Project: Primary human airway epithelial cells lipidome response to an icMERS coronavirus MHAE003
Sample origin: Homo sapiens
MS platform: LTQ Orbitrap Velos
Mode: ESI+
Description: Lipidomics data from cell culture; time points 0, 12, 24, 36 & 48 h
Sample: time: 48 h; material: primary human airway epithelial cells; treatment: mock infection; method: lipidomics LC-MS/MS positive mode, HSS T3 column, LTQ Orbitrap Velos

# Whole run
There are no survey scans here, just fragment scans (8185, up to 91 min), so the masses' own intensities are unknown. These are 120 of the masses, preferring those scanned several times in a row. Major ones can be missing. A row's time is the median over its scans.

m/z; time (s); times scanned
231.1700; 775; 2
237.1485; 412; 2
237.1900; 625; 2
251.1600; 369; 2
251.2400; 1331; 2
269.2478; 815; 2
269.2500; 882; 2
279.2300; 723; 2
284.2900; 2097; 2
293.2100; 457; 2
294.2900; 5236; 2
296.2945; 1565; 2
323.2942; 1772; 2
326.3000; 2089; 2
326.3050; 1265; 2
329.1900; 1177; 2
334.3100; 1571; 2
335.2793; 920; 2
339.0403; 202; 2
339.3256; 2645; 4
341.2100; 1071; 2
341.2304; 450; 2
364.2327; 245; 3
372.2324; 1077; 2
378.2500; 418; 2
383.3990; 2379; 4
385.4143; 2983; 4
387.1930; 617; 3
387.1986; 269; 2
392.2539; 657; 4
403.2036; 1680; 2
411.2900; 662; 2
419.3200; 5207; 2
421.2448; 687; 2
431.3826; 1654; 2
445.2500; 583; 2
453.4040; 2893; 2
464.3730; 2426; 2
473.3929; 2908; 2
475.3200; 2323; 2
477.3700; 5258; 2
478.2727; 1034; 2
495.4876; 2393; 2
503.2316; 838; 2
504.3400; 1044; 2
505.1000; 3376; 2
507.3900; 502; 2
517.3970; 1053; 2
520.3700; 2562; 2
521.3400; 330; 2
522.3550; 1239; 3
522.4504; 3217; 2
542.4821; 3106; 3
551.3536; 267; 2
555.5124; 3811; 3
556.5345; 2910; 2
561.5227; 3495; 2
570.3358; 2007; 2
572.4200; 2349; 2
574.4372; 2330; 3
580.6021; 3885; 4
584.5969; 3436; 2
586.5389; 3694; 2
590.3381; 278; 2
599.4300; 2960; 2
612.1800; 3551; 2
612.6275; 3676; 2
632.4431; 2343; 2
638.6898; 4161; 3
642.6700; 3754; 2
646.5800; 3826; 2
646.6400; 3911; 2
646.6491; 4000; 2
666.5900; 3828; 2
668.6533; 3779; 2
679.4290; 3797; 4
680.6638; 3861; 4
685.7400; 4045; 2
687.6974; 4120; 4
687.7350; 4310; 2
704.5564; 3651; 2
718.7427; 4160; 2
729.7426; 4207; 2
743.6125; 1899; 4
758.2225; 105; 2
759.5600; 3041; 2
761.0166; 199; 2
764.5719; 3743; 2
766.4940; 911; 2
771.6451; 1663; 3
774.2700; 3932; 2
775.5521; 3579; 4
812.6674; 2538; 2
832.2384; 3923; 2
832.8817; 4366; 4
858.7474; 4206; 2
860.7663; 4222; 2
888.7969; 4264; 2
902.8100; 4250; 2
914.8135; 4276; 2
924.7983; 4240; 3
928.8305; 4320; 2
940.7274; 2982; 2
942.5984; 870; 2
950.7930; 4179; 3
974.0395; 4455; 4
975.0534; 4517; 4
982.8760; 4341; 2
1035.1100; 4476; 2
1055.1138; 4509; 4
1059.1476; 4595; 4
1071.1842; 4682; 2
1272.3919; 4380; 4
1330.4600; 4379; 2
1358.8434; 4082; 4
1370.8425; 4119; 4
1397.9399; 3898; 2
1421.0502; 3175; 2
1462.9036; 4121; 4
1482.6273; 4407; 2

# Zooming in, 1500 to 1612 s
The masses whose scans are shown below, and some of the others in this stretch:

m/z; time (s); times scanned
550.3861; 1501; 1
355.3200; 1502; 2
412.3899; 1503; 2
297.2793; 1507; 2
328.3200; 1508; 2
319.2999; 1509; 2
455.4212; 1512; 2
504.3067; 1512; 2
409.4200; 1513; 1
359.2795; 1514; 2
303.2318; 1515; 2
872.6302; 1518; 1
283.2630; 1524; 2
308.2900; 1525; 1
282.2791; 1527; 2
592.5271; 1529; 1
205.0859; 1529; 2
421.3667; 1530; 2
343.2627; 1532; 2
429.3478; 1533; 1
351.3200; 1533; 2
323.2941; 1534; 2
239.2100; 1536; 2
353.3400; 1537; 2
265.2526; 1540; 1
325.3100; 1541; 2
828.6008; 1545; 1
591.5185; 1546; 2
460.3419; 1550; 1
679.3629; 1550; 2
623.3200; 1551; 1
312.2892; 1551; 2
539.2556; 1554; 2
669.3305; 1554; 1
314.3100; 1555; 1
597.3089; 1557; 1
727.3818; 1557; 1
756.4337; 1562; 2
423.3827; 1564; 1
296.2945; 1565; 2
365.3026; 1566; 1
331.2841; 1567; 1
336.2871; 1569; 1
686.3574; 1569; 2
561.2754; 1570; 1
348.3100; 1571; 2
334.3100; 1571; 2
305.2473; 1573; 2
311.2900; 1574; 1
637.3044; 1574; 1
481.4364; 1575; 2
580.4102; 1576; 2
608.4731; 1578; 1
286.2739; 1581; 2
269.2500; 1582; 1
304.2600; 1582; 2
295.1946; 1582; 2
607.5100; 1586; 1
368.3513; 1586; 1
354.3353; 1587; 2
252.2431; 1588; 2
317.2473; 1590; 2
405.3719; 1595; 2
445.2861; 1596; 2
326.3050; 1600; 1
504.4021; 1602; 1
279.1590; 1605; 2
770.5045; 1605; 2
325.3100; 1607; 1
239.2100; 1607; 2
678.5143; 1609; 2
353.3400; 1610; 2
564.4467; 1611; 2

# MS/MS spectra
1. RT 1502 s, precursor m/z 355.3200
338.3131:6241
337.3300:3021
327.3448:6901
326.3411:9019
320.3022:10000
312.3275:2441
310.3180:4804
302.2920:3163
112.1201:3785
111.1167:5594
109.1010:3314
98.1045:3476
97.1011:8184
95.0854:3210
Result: Small ions: 111.1167 C8H15+, 109.1010 C8H13+, 97.1011 C7H13+, 95.0854 C7H11+. No formula scored well. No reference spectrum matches.

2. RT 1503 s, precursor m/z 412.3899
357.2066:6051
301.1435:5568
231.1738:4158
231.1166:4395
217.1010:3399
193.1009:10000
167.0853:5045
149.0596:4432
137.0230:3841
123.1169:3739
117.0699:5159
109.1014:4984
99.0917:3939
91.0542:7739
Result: Small ions: 123.1169 C9H15+, 117.0699 C9H9+, 109.1014 C8H13+, 99.0917 C5H11N2+, 91.0542 C7H7+. No formula scored well. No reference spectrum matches.

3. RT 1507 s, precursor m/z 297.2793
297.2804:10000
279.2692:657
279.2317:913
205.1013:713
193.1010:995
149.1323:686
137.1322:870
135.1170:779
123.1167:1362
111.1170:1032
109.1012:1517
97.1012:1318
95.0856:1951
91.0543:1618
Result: Losses from the precursor: H2O to 279.2692. C19H37O2+; most likely C19H36O2 as [M+H]+. No structure assigned. (p = 0.89)

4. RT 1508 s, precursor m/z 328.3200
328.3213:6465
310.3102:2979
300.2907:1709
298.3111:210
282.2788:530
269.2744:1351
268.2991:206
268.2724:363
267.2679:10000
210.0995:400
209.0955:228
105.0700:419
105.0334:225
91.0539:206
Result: Losses from the precursor: H2O to 310.3102, C2H4 to 300.2907. Tentatively the lipid NAE 18:0 (C20H41NO2, [M+H]+). (p = 0.52)

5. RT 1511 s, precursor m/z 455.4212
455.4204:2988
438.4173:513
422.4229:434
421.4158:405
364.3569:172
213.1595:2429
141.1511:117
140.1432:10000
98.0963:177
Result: Small ions: 140.1432 C9H18N+. Tentative formulas, best first: C27H55N2O3+, score 0.24. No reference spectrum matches.

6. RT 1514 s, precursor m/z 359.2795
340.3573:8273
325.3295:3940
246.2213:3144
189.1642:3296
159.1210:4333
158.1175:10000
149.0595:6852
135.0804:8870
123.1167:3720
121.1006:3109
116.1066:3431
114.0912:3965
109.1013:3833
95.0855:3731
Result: Ion formula probably C20H39O5+. Another ion of the same compound would help confirm this.

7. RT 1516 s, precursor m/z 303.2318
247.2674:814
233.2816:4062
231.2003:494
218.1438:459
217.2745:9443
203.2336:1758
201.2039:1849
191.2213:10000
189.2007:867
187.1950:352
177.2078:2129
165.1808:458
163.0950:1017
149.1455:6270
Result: Composition C20H31O2+; not identified further. This scan alone may not settle the call. Some main peaks are unassigned, so the spectrum may be mixed.

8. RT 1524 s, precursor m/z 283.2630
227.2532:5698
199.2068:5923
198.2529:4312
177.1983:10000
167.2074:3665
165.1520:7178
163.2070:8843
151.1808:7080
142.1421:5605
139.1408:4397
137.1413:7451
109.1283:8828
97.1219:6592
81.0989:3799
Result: Ion formula probably C18H35O2+. Some main peaks are unassigned, so the spectrum may be mixed.

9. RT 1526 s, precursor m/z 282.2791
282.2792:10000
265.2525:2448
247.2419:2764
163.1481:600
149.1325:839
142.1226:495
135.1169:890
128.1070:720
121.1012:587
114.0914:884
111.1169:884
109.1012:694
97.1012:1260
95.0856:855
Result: Losses from the precursor: NH3 to 265.2525, H2O + NH3 to 247.2419. Tentatively the lipid FA 18:1 amide (C18H35NO, [M+H]+). (p = 0.61)

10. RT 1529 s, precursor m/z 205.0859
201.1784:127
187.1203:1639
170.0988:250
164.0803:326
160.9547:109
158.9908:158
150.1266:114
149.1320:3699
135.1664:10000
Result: Composition C12H13O3+; not identified further. This scan alone may not settle the call. Some main peaks are unassigned, so the spectrum may be mixed.

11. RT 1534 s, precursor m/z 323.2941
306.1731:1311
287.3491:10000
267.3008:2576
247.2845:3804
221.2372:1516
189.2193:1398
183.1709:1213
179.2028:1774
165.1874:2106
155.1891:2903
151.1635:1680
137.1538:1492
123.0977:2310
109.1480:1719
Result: Ion formula probably C21H39O2+. This scan alone may not settle the call. Some main peaks are unassigned, so the spectrum may be mixed.

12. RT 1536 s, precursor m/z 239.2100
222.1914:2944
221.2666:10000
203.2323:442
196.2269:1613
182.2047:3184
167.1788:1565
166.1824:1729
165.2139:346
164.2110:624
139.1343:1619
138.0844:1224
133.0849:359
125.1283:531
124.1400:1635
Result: Composition C14H27N2O+; not identified further. This scan alone may not settle the call. Some main peaks are unassigned, so the spectrum may be mixed.

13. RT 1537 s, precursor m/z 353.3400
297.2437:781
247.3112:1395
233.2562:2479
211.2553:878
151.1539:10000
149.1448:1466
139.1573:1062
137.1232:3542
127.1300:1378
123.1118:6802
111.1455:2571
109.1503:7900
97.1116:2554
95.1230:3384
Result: Composition C23H45O2+; not identified further. This scan alone may not settle the call. Some main peaks are unassigned, so the spectrum may be mixed.

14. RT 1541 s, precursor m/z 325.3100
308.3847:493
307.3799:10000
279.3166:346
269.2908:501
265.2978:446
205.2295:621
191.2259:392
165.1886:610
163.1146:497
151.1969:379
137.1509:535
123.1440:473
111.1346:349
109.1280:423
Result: Composition C21H41O2+; not identified further. This scan alone may not settle the call. Some main peaks are unassigned, so the spectrum may be mixed.

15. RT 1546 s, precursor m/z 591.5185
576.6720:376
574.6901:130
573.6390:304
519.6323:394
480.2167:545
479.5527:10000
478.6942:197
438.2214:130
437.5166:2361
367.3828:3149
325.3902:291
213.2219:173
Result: Reads as inorganic or metal-containing ion. (p = 0.80)

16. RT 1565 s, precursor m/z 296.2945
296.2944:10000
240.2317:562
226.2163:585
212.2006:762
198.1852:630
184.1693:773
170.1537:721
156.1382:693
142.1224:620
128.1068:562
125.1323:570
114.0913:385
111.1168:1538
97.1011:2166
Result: Losses from the precursor: C4H8 to 240.2317. C19H38NO+; most likely C19H37NO as [M+H]+. No structure assigned. (p = 0.96)

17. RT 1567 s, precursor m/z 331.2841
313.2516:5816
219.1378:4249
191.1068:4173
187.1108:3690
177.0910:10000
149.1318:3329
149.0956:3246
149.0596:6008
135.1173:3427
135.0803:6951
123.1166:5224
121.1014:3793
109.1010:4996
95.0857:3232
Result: C19H39O4+; most likely C19H38O4 as [M+H]+. No structure assigned.

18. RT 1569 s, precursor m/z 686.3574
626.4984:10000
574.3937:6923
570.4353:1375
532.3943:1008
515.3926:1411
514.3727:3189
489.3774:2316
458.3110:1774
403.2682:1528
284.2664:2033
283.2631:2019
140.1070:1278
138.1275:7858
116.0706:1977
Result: Small ions: 138.1275 C9H16N+, 116.0706 C5H10NO2+. No formula scored well. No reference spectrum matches.

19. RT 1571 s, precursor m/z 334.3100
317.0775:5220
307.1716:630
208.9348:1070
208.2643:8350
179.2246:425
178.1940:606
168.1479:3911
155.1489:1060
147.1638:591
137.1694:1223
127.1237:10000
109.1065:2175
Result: Composition C22H40NO+; not identified further. This scan alone may not settle the call. Some main peaks are unassigned, so the spectrum may be mixed.

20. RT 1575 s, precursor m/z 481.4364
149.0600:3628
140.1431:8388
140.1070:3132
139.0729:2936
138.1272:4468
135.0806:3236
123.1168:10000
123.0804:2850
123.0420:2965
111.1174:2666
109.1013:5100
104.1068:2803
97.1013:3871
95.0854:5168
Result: Ion formula probably C29H57N2O3+. Another ion of the same compound would help confirm this. (p = 0.60)

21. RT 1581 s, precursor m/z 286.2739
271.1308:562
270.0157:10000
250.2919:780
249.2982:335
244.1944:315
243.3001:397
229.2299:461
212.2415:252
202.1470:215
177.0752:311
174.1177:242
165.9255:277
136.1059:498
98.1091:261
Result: Ion formula probably C17H36NO2+. Some main peaks are unassigned, so the spectrum may be mixed.

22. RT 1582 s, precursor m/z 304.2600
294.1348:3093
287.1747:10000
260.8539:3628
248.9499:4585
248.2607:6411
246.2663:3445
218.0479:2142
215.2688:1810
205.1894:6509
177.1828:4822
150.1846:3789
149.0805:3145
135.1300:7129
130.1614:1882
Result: Composition C18H35NNaO+; not identified further. Another ion of the same compound would help confirm this. Some main peaks are unassigned, so the spectrum may be mixed.

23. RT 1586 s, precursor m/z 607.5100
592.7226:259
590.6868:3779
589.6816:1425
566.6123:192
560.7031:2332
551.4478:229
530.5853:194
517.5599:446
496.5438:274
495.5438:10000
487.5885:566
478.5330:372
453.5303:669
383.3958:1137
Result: Reads as inorganic or metal-containing ion. This scan alone may not settle the call. (p = 0.53)

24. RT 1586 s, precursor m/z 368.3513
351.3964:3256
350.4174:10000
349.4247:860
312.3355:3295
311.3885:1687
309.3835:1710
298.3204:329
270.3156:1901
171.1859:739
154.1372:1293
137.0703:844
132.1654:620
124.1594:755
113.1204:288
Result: Ion formula probably C23H46NO2+. Some main peaks are unassigned, so the spectrum may be mixed.

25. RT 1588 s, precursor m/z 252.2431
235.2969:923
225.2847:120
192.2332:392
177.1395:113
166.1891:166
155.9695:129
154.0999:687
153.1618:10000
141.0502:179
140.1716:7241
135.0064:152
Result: Composition C15H30N3+; not identified further. This scan alone may not settle the call. Some main peaks are unassigned, so the spectrum may be mixed.

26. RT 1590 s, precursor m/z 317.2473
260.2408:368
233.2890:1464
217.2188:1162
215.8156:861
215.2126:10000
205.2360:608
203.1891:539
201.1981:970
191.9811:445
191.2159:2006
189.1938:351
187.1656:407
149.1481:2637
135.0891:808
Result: Composition C21H33O2+; not identified further. This scan alone may not settle the call. Some main peaks are unassigned, so the spectrum may be mixed.

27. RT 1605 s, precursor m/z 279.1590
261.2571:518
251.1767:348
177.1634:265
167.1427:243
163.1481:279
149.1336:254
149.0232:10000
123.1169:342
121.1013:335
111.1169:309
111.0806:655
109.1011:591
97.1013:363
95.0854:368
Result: C16H23O4+; most likely C16H22O4 as [M+H]+. No structure assigned. (p = 1.00). Class: Benzene and substituted derivatives.
Ranked candidates for C16H22O4 [M+H]+:
Dibutyl phthalate, CCCCOC(=O)c1ccccc1C(=O)OCCCC: 0.17
Diisobutyl phthalate, CC(C)COC(=O)c1ccccc1C(=O)OCC(C)C: 0.10
Octyl hydrogen phthalate, CCCCCCCCOC(=O)c1ccccc1C(=O)O: 0.05
MEHP, CCCCC(CC)COC(=O)c1ccccc1C(=O)O: 0.05
other: 0.63

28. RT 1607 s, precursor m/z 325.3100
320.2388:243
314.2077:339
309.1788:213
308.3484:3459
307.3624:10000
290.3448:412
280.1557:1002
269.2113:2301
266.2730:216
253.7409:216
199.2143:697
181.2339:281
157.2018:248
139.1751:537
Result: Composition C21H41O2+; not identified further. This scan alone may not settle the call. Some main peaks are unassigned, so the spectrum may be mixed.

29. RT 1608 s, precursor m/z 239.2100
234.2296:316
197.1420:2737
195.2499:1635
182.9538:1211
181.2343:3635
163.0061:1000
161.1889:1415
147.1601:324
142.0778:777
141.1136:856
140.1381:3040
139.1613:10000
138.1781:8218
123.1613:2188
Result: Composition C14H27N2O+; not identified further. This scan alone may not settle the call. Some main peaks are unassigned, so the spectrum may be mixed.

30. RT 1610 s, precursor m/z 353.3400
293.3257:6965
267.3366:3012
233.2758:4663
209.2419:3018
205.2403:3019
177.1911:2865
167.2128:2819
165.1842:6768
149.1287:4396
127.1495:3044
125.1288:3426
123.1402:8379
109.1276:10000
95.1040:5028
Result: Composition C23H45O2+; not identified further. This scan alone may not settle the call. Some main peaks are unassigned, so the spectrum may be mixed.

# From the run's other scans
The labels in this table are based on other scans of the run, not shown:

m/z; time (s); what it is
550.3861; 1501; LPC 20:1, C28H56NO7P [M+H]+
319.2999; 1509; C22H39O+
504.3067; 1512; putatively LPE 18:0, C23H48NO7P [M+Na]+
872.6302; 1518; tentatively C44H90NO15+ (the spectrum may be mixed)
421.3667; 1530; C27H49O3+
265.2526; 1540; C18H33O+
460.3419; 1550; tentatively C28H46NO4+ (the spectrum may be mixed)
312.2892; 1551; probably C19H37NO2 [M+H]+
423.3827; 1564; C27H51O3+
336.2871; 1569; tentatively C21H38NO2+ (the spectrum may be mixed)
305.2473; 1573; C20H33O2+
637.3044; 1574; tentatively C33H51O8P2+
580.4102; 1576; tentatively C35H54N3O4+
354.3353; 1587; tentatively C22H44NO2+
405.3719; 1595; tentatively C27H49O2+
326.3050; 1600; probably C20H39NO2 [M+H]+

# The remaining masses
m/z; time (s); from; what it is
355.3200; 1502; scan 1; unassigned
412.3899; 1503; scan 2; unassigned
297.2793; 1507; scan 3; probably C19H36O2 [M+H]+
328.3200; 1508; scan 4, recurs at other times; tentatively NAE 18:0, C20H41NO2 [M+H]+ (perhaps background, or a peak's tail)
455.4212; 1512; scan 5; unassigned
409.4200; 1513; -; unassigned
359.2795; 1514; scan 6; tentatively C20H39O5+
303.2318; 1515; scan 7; probably C20H31O2+ (the spectrum may be mixed)
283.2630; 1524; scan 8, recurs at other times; tentatively C18H35O2+ (the spectrum may be mixed) (perhaps background, or a peak's tail)
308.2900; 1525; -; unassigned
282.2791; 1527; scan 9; tentatively FA 18:1 amide, C18H35NO [M+H]+, usually a lab contaminant
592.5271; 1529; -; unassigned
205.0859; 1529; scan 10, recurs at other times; probably C12H13O3+ (the spectrum may be mixed) (perhaps background, or a peak's tail)
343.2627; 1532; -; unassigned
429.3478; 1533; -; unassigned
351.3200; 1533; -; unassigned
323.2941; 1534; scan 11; tentatively C21H39O2+ (the spectrum may be mixed)
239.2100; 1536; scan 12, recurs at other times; probably C14H27N2O+ (the spectrum may be mixed) (perhaps background, or a peak's tail)
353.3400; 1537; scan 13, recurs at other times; probably C23H45O2+ (the spectrum may be mixed) (perhaps background, or a peak's tail)
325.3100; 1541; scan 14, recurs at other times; probably C21H41O2+ (the spectrum may be mixed) (perhaps background, or a peak's tail)
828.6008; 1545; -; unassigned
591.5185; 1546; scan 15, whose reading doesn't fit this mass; unassigned
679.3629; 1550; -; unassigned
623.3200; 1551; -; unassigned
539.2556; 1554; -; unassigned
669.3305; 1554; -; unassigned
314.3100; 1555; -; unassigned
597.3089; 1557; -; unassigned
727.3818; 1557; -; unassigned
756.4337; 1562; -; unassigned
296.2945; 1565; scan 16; probably C19H37NO [M+H]+
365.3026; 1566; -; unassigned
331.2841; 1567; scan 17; probably C19H38O4 [M+H]+
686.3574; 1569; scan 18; unassigned
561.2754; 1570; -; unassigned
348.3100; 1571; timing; probably [M+NH4]+ of the molecule that gives 331.2841 (C19H38O4)
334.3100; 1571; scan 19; probably C22H40NO+ (the spectrum may be mixed)
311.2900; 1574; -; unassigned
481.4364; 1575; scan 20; tentatively C29H57N2O3+
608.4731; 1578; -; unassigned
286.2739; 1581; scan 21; tentatively C17H36NO2+ (the spectrum may be mixed)
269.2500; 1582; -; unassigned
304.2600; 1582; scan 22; probably C18H35NNaO+ (the spectrum may be mixed)
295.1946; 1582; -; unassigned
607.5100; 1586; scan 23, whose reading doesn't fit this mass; unassigned
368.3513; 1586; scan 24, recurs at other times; tentatively C23H46NO2+ (the spectrum may be mixed) (perhaps background, or a peak's tail)
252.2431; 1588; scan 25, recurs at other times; probably C15H30N3+ (the spectrum may be mixed) (perhaps background, or a peak's tail)
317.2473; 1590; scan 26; probably C21H33O2+ (the spectrum may be mixed)
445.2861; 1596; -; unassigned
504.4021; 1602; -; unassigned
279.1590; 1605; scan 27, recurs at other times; probably C16H22O4 [M+H]+ (perhaps background, or a peak's tail)
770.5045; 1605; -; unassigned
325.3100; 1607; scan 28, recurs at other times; probably C21H41O2+ (the spectrum may be mixed) (perhaps background, or a peak's tail)
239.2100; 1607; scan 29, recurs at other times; probably C14H27N2O+ (the spectrum may be mixed) (perhaps background, or a peak's tail)
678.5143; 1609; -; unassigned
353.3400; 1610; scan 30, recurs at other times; probably C23H45O2+ (the spectrum may be mixed) (perhaps background, or a peak's tail)
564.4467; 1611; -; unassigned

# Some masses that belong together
- At 1567 s, 2 masses probably come from one molecule, C19H38O4: 331.2841 [M+H]+ and 348.3100 [M+NH4]+.